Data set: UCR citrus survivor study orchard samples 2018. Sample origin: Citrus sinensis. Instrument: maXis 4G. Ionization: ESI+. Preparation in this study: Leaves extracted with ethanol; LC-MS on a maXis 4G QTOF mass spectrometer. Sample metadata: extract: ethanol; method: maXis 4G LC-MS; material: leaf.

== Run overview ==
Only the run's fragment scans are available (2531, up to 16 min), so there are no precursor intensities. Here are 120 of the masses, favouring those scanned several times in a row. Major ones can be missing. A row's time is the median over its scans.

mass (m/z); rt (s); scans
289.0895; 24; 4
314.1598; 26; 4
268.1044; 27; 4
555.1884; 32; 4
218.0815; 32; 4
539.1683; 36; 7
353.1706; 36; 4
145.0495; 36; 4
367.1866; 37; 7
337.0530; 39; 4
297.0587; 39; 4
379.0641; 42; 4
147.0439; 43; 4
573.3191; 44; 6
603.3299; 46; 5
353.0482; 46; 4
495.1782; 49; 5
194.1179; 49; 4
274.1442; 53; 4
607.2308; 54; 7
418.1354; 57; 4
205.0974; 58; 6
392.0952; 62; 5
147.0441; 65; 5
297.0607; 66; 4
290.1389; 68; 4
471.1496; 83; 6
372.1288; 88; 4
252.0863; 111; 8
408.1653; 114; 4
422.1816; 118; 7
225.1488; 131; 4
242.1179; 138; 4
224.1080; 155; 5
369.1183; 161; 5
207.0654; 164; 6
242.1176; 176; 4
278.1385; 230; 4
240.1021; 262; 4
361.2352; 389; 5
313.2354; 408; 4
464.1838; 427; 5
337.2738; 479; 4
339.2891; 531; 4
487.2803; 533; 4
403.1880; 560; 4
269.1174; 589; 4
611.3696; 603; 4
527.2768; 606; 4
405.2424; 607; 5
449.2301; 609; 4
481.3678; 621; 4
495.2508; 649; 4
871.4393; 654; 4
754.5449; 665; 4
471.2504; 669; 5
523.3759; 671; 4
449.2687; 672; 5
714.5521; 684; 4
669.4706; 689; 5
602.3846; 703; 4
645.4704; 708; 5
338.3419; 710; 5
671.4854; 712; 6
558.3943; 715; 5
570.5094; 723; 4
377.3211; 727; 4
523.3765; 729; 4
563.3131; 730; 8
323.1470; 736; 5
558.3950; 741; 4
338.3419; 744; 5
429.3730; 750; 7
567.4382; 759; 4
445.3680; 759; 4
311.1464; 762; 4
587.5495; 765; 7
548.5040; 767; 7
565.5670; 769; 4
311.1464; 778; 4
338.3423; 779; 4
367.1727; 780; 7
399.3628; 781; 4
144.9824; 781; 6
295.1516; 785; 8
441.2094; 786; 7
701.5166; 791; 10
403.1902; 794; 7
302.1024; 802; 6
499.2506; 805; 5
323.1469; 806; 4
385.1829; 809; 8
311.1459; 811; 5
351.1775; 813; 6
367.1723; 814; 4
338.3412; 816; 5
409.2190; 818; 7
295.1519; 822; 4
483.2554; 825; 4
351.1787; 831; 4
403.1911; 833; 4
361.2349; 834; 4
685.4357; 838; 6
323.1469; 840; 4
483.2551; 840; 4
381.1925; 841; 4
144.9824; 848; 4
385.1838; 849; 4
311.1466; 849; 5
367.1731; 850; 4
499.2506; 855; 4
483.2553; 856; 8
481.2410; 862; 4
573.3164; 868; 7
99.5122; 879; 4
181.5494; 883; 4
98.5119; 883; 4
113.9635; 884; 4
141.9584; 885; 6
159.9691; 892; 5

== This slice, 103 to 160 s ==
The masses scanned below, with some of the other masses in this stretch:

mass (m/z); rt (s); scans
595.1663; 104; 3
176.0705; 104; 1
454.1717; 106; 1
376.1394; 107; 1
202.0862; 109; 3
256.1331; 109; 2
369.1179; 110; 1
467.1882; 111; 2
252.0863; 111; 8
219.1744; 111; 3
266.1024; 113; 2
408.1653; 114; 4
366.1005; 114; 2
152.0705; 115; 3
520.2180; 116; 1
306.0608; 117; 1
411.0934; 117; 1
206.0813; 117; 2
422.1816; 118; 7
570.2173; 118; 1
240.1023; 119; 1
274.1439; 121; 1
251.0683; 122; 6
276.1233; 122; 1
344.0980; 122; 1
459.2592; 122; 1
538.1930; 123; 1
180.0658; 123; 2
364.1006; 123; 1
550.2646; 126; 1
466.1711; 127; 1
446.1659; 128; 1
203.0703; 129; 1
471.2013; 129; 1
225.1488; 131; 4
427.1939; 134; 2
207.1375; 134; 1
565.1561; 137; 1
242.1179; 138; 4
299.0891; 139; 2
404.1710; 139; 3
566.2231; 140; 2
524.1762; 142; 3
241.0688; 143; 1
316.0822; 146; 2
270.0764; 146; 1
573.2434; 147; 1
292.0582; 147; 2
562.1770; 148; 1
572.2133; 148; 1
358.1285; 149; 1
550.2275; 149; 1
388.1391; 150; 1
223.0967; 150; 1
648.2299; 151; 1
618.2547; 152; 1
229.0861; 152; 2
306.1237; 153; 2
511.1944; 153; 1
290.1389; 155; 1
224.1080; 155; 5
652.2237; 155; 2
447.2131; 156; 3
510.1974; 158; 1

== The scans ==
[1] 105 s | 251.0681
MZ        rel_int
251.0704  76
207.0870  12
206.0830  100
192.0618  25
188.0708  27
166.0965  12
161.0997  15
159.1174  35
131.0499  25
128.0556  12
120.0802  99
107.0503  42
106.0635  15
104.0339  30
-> Fragments with one fitting formula: 120.0802 C8H10N+, 104.0339 C3H6NO3+. Often a marker: 120.0802 (phenylalanine immonium); isomers are possible.

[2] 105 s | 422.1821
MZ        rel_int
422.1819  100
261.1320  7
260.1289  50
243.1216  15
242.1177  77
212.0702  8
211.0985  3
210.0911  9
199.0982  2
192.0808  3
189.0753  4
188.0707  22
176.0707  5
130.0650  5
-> C21H28NO8+; most likely C21H27NO8 as [M+H]+. No structure assigned.
Chance of each structure for C21H27NO8 [M+H]+:
- COc1c2c(nc3ccccc13)OC(C)(C)C(OC1OC(CO)C(O)C(O)C1O)C2 (in silico) (12%)
- not listed (88%)
Peak formulas, by exact mass:
- m/z 422.1819 C21H28NO8+ precursor
- m/z 260.1289 C15H18NO3+ (C6H10O5 lost)
- m/z 242.1177 C15H16NO2+ (C6H12O6 lost)
- m/z 212.0702 C13H10NO2+
- m/z 210.0911 C14H12NO+
- m/z 188.0707 C11H10NO2+
- m/z 176.0707 C10H10NO2+
- m/z 130.0650 C9H8N+

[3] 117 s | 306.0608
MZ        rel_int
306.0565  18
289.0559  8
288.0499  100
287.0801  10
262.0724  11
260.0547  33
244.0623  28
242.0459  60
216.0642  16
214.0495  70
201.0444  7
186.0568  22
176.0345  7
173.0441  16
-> C14H12NO7+; most likely C14H11NO7 as [M+H]+. No structure assigned.
Chance of each structure for C14H11NO7 [M+H]+:
- 2-[(8-methoxy-2-oxochromen-3-yl)amino]but-2-enedioic acid, COc1cccc2cc(NC(=CC(=O)O)C(=O)O)c(=O)oc12 (8%)
- 2-[(6-methoxy-2-oxochromen-3-yl)amino]but-2-enedioic acid, COc1ccc2oc(=O)c(NC(=CC(=O)O)C(=O)O)cc2c1 (3%)
- not listed (89%)
Peak formulas, by exact mass:
- m/z 288.0499 C14H10NO6+ (H2O lost)
- m/z 262.0724 C13H12NO5+ (CO2 lost)
- m/z 260.0547 C13H10NO5+ (CH2O2 lost)
- m/z 242.0459 C13H8NO4+ (CH2O2 + H2O lost)
- m/z 216.0642 C12H10NO3+ (C2H2O4 lost)
- m/z 214.0495 C12H8NO3+ (C2H4O4 lost)
- m/z 176.0345 C9H6NO3+ (C5H6O4 lost)

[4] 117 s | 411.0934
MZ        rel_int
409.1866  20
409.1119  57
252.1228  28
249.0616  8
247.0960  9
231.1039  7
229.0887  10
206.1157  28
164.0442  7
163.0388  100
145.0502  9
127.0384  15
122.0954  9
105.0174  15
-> The ion is C18H19O11+. This scan alone may not settle the call.

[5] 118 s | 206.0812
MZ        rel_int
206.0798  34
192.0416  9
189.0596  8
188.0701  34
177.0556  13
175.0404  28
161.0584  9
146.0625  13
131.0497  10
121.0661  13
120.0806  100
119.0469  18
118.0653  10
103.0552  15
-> C11H12NO3+; most likely C11H11NO3 as [M+H]+. No structure assigned. This scan alone may not settle the call.
Peak formulas, by exact mass:
- m/z 206.0798 C11H12NO3+ precursor
- m/z 188.0701 C11H10NO2+ (H2O lost)
- m/z 177.0556 C10H9O3+ (CH3N lost)
- m/z 131.0497 C9H7O+ (C2H5NO2 lost)
- m/z 120.0806 C8H10N+ (C3H2O3 lost)
- m/z 118.0653 C8H8N+ (C3H4O3 lost)
- m/z 103.0552 C8H7+ (C3H5NO3 lost)

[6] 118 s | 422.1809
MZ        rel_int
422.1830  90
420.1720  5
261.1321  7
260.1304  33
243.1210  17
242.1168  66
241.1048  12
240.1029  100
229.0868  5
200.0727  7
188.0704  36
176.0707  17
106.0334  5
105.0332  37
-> C21H28NO8+; most likely C21H27NO8 as [M+H]+. No structure assigned. This scan alone may not settle the call.
Peak formulas, by exact mass:
- m/z 422.1830 C21H28NO8+ precursor
- m/z 242.1168 C15H16NO2+ (C6H12O6 lost)
- m/z 240.1029 C15H14NO2+ (C6H14O6 lost)
- m/z 229.0868 C14H13O3+ (C7H15NO5 lost)
- m/z 188.0704 C11H10NO2+
- m/z 176.0707 C10H10NO2+
- m/z 105.0332 C7H5O+

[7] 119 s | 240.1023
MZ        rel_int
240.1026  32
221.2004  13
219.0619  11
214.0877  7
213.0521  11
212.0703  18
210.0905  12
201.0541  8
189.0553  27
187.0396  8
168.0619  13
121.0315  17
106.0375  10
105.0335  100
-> C15H14NO2+; most likely C15H13NO2 as [M+H]+. No structure assigned.
Chance of each structure for C15H13NO2 [M+H]+:
- 3-oxo-N,3-diphenylpropanamide, O=C(CC(=O)c1ccccc1)Nc1ccccc1 (6%)
- n-(2-oxo-2-phenylethyl)benzamide, O=C(CNC(=O)c1ccccc1)c1ccccc1 (4%)
- not listed (90%)
Peak formulas, by exact mass:
- m/z 240.1026 C15H14NO2+ precursor
- m/z 212.0703 C13H10NO2+ (C2H4 lost)
- m/z 210.0905 C14H12NO+ (CH2O lost)
- m/z 105.0335 C7H5O+ (C8H9NO lost)

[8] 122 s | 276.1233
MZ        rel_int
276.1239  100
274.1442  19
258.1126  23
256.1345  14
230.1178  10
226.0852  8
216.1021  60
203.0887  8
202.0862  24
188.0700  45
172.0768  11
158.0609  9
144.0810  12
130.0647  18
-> Tentative: Dubinidine (C15H17NO4, [M+H]+), COc1c2c(nc3ccccc13)OC(C(C)(O)CO)C2, or a close isomer.
Peak formulas, by exact mass:
- m/z 276.1239 C15H18NO4+ precursor
- m/z 258.1126 C15H16NO3+ (H2O lost)
- m/z 230.1178 C14H16NO2+ (CH2O2 lost)
- m/z 216.1021 C13H14NO2+ (C2H4O2 lost)
- m/z 202.0862 C12H12NO2+ (C3H6O2 lost)
- m/z 188.0700 C11H10NO2+ (C4H8O2 lost)
- m/z 158.0609 C10H8NO+ (C5H10O3 lost)
- m/z 144.0810 C10H10N+ (C5H8O4 lost)
- m/z 130.0647 C9H8N+ (C6H10O4 lost)

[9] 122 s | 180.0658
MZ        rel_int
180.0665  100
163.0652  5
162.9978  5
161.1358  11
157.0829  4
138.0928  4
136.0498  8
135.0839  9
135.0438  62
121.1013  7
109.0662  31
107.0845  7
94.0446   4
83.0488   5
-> The ion is C9H10NO3+.

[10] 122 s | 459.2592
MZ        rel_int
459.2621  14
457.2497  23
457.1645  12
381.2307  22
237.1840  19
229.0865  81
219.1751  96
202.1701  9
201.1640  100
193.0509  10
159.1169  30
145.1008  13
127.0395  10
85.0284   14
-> C23H39O9+; most likely C23H38O9 as [M+H]+. No structure assigned.
Peak formulas, by exact mass:
- m/z 459.2621 C23H39O9+ precursor
- m/z 237.1840 C15H25O2+
- m/z 229.0865 C14H13O3+
- m/z 219.1751 C15H23O+
- m/z 201.1640 C15H21+
- m/z 159.1169 C12H15+
- m/z 145.1008 C11H13+
- m/z 127.0395 C6H7O3+
- m/z 85.0284 C4H5O2+

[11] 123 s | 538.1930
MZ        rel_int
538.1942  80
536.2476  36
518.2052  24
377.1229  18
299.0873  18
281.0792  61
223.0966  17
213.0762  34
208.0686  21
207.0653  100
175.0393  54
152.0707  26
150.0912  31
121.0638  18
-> C25H32NO12+; most likely C25H31NO12 as [M+H]+. No structure assigned.
Chance of each structure for C25H31NO12 [M+H]+:
- COc1cc(C=CC(=O)OCC2OC(OCc3cnc(C)c(O)c3CO)C(O)C(O)C2O)cc(OC)c1O (in silico) (10%)
- not listed (90%)
Peak formulas, by exact mass:
- m/z 538.1942 C25H32NO12+ precursor
- m/z 377.1229 C19H21O8+ (C6H11NO4 lost)
- m/z 281.0792 C17H13O4+
- m/z 223.0966 C12H15O4+
- m/z 213.0762 C10H13O5+
- m/z 207.0653 C11H11O4+
- m/z 175.0393 C10H7O3+
- m/z 152.0707 C8H10NO2+
- m/z 150.0912 C9H12NO+
- m/z 121.0638 C8H9O+

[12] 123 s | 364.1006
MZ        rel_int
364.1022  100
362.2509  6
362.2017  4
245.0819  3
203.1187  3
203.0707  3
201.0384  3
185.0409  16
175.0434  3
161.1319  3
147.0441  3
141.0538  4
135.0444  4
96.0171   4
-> Fragments with one fitting formula: 161.1319 C12H17+.

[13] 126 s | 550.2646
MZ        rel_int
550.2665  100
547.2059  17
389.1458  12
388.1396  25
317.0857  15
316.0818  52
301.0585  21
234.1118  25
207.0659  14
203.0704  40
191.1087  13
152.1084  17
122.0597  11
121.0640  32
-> Candidate ion formulas, none certain: C28H40NO10+, score 0.73. The first would be C28H39NO10 as [M+H]+. If C28H40NO10+: fragments: 388.1396 C20H22NO7+, 316.0818 C16H14NO6+, 234.1118 C13H16NO3+, 207.0659 C11H11O4+, 203.0704 C12H11O3+, 122.0597 C7H8NO+, 121.0640 C8H9O+.

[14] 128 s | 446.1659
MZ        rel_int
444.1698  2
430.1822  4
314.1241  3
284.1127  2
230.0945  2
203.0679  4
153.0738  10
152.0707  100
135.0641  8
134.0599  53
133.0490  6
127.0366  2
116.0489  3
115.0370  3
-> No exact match. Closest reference: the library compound, NC(=O)C(OC1OC(COC2OC(CO)C(O)C(O)C2O)C(O)C(O)C1O)c1ccccc1 ([M+H]+ 476.1763), shifted by -30.0106 (-CH2O). That gives C19H27NO11 ([M+H]+). The scaffold is a hypothesis.
Peak formulas, by exact mass:
- m/z 152.0707 C8H10NO2+
- m/z 134.0599 C8H8NO+
- m/z 133.0490 C5H9O4+

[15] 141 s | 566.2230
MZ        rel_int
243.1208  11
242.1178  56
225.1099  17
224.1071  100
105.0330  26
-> The ion is C27H36NO12+.
Peak formulas, by exact mass:
- m/z 242.1178 C15H16NO2+
- m/z 224.1071 C15H14NO+
- m/z 105.0330 C7H5O+

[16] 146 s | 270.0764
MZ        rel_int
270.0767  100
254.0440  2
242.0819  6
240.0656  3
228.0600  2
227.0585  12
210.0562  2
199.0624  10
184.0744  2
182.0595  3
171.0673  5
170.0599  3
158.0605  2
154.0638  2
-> C15H12NO4+; most likely C15H11NO4 as [M+H]+. No structure assigned.
Chance of each structure for C15H11NO4 [M+H]+:
- 2-methoxy-5-methyl-10H-acridine-1,4,9-trione, COC1=CC(=O)c2[nH]c3c(C)cccc3c(=O)c2C1=O (8%)
- COC1=CC(=O)c2c(c(=O)c3ccccc3n2C)C1=O (in silico) (5%)
- not listed (87%)
Peak formulas, by exact mass:
- m/z 270.0767 C15H12NO4+ precursor
- m/z 254.0440 C14H8NO4+ (CH4 lost)
- m/z 242.0819 C14H12NO3+ (CO lost)
- m/z 240.0656 C14H10NO3+ (CH2O lost)
- m/z 227.0585 C13H9NO3+•
- m/z 210.0562 C13H8NO2+ (C2H4O2 lost)
- m/z 199.0624 C12H9NO2+•
- m/z 182.0595 C12H8NO+ (C3H4O3 lost)
- m/z 171.0673 C11H9NO+•
- m/z 170.0599 C11H8NO+ (C4H4O3 lost)
- m/z 158.0605 C10H8NO+ (C5H4O3 lost)

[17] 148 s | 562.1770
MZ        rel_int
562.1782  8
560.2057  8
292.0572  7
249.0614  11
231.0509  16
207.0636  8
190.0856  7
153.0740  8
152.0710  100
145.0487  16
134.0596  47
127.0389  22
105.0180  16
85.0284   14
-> C23H32NO15+; most likely C23H31NO15 as [M+H]+. No structure assigned.
Peak formulas, by exact mass:
- m/z 562.1782 C23H32NO15+ precursor
- m/z 249.0614 C9H13O8+
- m/z 231.0509 C9H11O7+
- m/z 190.0856 C11H12NO2+
- m/z 152.0710 C8H10NO2+
- m/z 145.0487 C6H9O4+
- m/z 134.0596 C8H8NO+
- m/z 127.0389 C6H7O3+
- m/z 105.0180 C3H5O4+
- m/z 85.0284 C4H5O2+

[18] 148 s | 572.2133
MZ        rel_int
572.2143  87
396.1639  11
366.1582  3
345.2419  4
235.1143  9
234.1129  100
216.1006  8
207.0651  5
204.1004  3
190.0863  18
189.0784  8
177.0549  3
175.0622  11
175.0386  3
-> Ion formula probably C29H34NO11+.
Peak formulas, by exact mass:
- m/z 572.2143 C29H34NO11+ precursor
- m/z 396.1639 C19H26NO8+ (C10H8O3 lost)
- m/z 234.1129 C13H16NO3+
- m/z 216.1006 C13H14NO2+
- m/z 207.0651 C11H11O4+
- m/z 190.0863 C11H12NO2+
- m/z 175.0622 C10H9NO2+•

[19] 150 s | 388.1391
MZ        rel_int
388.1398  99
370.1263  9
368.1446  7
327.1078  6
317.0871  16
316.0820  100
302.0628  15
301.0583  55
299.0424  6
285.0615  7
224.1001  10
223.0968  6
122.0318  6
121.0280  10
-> C20H22NO7+; most likely C20H21NO7 as [M+H]+. No structure assigned.
Chance of each structure for C20H21NO7 [M+H]+:
- Dihydroxycitracridone I, COc1c(O)ccc2c(=O)c3c(O)cc4c(c3n(C)c12)C(O)C(O)C(C)(C)O4 (10%)
- not listed (90%)
Peak formulas, by exact mass:
- m/z 388.1398 C20H22NO7+ precursor
- m/z 370.1263 C20H20NO6+ (H2O lost)
- m/z 316.0820 C16H14NO6+ (C4H8O lost)
- m/z 301.0583 C15H11NO6+•
- m/z 223.0968 C12H15O4+ (C8H7NO3 lost)
- m/z 121.0280 C7H5O2+

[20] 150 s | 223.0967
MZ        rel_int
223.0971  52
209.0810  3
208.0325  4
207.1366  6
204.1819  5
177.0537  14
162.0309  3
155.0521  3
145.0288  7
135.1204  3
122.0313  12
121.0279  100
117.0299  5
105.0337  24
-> C12H15O4+; most likely C12H14O4 as [M+H]+. No structure assigned.
Peak formulas, by exact mass:
- m/z 223.0971 C12H15O4+ precursor
- m/z 177.0537 C10H9O3+ (C2H6O lost)
- m/z 145.0288 C9H5O2+
- m/z 121.0279 C7H5O2+ (C5H10O2 lost)
- m/z 105.0337 C7H5O+ (C5H10O3 lost)

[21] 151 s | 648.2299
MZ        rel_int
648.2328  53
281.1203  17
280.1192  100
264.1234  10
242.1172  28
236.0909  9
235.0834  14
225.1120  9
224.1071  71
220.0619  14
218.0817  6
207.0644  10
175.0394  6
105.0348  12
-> Ion formula probably C32H34N5O10+.
Peak formulas, by exact mass:
- m/z 648.2328 C32H34N5O10+ precursor
- m/z 242.1172 C15H16NO2+
- m/z 236.0909 C12H14NO4+
- m/z 235.0834 C10H11N4O3+
- m/z 224.1071 C15H14NO+
- m/z 218.0817 C12H12NO3+
- m/z 207.0644 C11H11O4+
- m/z 175.0394 C10H7O3+

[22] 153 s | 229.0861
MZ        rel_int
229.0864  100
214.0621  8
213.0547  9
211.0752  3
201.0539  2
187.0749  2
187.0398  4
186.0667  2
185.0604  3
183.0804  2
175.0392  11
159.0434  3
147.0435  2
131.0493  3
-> C14H13O3+; most likely C14H12O3 as [M+H]+. No structure assigned.
Chance of each structure for C14H12O3 [M+H]+:
- Seselin, CC1(C)C=Cc2c(ccc3ccc(=O)oc23)O1 (19%)
- Xanthyletin, CC1(C)C=Cc2cc3ccc(=O)oc3cc2O1 (11%)
- not listed (70%)
Peak formulas, by exact mass:
- m/z 229.0864 C14H13O3+ precursor
- m/z 214.0621 C13H10O3+•
- m/z 213.0547 C13H9O3+ (CH4 lost)
- m/z 211.0752 C14H11O2+ (H2O lost)
- m/z 201.0539 C12H9O3+ (C2H4 lost)
- m/z 187.0749 C12H11O2+ (C2H2O lost)
- m/z 187.0398 C11H7O3+ (C3H6 lost)
- m/z 186.0667 C12H10O2+•
- m/z 185.0604 C12H9O2+ (C2H4O lost)
- m/z 183.0804 C13H11O+ (CH2O2 lost)
- m/z 175.0392 C10H7O3+ (C4H6 lost)
- m/z 159.0434 C10H7O2+ (C4H6O lost)
- m/z 147.0435 C9H7O2+ (C5H6O lost)
- m/z 131.0493 C9H7O+ (C5H6O2 lost)

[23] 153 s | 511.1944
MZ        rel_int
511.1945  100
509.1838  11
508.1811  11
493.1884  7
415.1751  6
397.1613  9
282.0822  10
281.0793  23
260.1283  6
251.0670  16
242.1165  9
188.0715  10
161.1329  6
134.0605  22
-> Ion formula probably C26H32NaO9+. This scan alone may not settle the call.

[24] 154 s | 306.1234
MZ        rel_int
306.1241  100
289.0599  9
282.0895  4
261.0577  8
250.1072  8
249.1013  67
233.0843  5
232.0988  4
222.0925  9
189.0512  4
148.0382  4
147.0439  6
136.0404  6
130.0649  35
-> C18H16N3O2+; most likely C18H15N3O2 as [M+H]+. No structure assigned.
Peak formulas, by exact mass:
- m/z 306.1241 C18H16N3O2+ precursor
- m/z 249.1013 C16H13N2O+ (C2H3NO lost)
- m/z 222.0925 C15H12NO+ (C3H4N2O lost)
- m/z 148.0382 C8H6NO2+ (C10H10N2 lost)
- m/z 147.0439 C9H7O2+ (C9H9N3 lost)
- m/z 130.0649 C9H8N+ (C9H8N2O2 lost)

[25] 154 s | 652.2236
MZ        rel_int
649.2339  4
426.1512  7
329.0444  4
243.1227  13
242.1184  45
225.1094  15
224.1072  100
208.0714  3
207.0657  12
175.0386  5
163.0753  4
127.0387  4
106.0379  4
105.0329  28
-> Ion formula probably C30H38NO15+.
Peak formulas, by exact mass:
- m/z 242.1184 C15H16NO2+
- m/z 224.1072 C15H14NO+
- m/z 207.0657 C11H11O4+
- m/z 175.0386 C10H7O3+
- m/z 105.0329 C7H5O+

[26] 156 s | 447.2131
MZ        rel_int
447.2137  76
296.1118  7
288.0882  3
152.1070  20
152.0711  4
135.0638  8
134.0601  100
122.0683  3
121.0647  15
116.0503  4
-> C23H31N2O7+; most likely C23H30N2O7 as [M+H]+. No structure assigned.
Chance of each structure for C23H30N2O7 [M+H]+:
- CNCCc1ccc(OC2OC(COC(=O)c3ccccc3NC)C(O)C(O)C2O)cc1 (in silico) (18%)
- not listed (82%)
Peak formulas, by exact mass:
- m/z 447.2137 C23H31N2O7+ precursor
- m/z 296.1118 C14H18NO6+ (C9H13NO lost)
- m/z 152.1070 C9H14NO+
- m/z 134.0601 C8H8NO+
- m/z 121.0647 C8H9O+

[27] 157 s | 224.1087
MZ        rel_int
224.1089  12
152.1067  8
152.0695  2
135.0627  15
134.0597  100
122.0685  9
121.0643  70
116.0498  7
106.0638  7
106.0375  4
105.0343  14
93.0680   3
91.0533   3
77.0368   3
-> The ion is C12H18NOS+.
Chance of each structure for C12H17NOS [M+H]+:
- S-butyl 2-(methylamino)benzenecarbothioate, CCCCSC(=O)c1ccccc1NC (12%)
- not listed (88%)
Peak formulas, by exact mass:
- m/z 224.1089 C12H18NOS+ precursor
- m/z 152.1067 C9H14NO+ (C3H4S lost)
- m/z 134.0597 C8H8NO+ (C4H10S lost)
- m/z 121.0643 C8H9O+ (C4H9NS lost)
- m/z 116.0498 C8H6N+
- m/z 105.0343 C7H5O+ (C5H13NS lost)

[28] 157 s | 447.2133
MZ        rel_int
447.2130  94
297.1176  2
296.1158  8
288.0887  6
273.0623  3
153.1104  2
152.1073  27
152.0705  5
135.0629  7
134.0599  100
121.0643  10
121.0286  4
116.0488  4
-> C23H31N2O7+; most likely C23H30N2O7 as [M+H]+. No structure assigned.
Chance of each structure for C23H30N2O7 [M+H]+:
- CNCCc1ccc(OC2OC(COC(=O)c3ccccc3NC)C(O)C(O)C2O)cc1 (in silico) (18%)
- not listed (82%)
Peak formulas, by exact mass:
- m/z 152.1073 C9H14NO+
- m/z 152.0705 C8H10NO2+
- m/z 134.0599 C8H8NO+
- m/z 121.0643 C8H9O+
- m/z 121.0286 C7H5O2+
- m/z 116.0488 C8H6N+

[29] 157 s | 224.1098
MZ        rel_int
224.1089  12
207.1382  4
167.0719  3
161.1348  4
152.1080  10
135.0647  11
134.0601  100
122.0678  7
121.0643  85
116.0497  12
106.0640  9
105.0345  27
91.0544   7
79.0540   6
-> The ion is C12H18NOS+.
Chance of each structure for C12H17NOS [M+H]+:
- S-butyl 2-(methylamino)benzenecarbothioate, CCCCSC(=O)c1ccccc1NC (11%)
- not listed (89%)
Peak formulas, by exact mass:
- m/z 224.1089 C12H18NOS+ precursor
- m/z 152.1080 C9H14NO+ (C3H4S lost)
- m/z 134.0601 C8H8NO+ (C4H10S lost)
- m/z 121.0643 C8H9O+ (C4H9NS lost)
- m/z 116.0497 C8H6N+
- m/z 106.0640 C7H8N+ (C5H10OS lost)
- m/z 105.0345 C7H5O+ (C5H13NS lost)
- m/z 91.0544 C7H7+ (C5H11NOS lost)
- m/z 79.0540 C6H7+ (C6H11NOS lost)

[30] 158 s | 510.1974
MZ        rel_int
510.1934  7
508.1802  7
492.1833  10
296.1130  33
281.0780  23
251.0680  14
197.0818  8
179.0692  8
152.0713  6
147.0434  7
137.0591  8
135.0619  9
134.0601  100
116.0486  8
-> Ion formula probably C24H32NO11+.
Peak formulas, by exact mass:
- m/z 510.1934 C24H32NO11+ precursor
- m/z 492.1833 C24H30NO10+ (H2O lost)
- m/z 296.1130 C14H18NO6+
- m/z 197.0818 C10H13O4+
- m/z 179.0692 C10H11O3+
- m/z 152.0713 C8H10NO2+
- m/z 147.0434 C9H7O2+
- m/z 137.0591 C8H9O2+
- m/z 134.0601 C8H8NO+
- m/z 116.0486 C8H6N+

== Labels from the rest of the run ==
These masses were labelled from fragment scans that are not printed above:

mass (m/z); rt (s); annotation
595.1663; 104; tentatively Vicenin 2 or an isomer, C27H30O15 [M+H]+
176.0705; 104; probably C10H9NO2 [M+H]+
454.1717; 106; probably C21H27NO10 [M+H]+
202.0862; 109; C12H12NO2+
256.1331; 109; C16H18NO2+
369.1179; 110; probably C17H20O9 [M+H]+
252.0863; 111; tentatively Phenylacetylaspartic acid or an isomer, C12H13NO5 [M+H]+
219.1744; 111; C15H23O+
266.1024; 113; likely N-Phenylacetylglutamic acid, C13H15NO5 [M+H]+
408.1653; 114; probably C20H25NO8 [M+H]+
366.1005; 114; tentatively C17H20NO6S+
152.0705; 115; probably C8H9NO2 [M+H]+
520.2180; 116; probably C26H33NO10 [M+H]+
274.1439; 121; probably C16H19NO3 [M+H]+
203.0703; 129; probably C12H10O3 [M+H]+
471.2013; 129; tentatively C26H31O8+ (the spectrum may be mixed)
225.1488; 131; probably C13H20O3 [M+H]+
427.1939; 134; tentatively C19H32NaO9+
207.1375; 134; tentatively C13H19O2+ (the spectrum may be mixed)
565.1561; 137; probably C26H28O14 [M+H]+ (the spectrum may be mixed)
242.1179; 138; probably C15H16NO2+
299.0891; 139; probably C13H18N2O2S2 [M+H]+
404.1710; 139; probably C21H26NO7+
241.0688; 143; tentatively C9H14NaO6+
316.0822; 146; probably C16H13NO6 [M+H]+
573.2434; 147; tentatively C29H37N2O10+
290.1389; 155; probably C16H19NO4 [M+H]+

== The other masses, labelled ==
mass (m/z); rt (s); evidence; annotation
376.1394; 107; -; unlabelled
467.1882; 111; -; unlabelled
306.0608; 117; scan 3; probably C14H11NO7 [M+H]+
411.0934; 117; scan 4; probably C18H19O11+
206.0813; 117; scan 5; probably C11H11NO3 [M+H]+
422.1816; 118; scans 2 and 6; probably C21H27NO8 [M+H]+
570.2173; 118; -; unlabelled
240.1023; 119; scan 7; probably C15H13NO2 [M+H]+
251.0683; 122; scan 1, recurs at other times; unlabelled (perhaps background, or a peak's tail)
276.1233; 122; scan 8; tentatively Dubinidine or an isomer, C15H17NO4 [M+H]+
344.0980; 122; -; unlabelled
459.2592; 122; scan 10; probably C23H38O9 [M+H]+
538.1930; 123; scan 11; probably C25H31NO12 [M+H]+
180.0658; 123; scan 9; probably C9H10NO3+
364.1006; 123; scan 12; unlabelled
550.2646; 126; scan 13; unlabelled
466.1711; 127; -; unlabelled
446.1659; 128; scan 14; probably C19H27NO11 [M+H]+
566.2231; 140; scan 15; C27H36NO12+
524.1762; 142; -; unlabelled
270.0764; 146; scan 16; probably C15H11NO4 [M+H]+
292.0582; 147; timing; probably [M+Na]+ of the molecule that gives 270.0764 (C15H11NO4)
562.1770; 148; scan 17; probably C23H31NO15 [M+H]+
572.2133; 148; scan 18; tentatively C29H34NO11+
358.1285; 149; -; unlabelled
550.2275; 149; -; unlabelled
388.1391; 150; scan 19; probably C20H21NO7 [M+H]+
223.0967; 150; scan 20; probably C12H14O4 [M+H]+
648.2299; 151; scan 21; tentatively C32H34N5O10+
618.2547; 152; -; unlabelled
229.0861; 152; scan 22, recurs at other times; probably C14H12O3 [M+H]+ (perhaps background, or a peak's tail)
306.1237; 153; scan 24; probably C18H15N3O2 [M+H]+
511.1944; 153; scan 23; tentatively C26H32NaO9+
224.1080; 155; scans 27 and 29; C12H18NOS+
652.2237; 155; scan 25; tentatively C30H38NO15+
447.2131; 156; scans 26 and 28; probably C23H30N2O7 [M+H]+
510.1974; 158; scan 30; tentatively C24H32NO11+

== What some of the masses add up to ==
- At 146 s, 2 masses probably come from one molecule, C15H11NO4: 270.0764 [M+H]+ and 292.0582 [M+Na]+.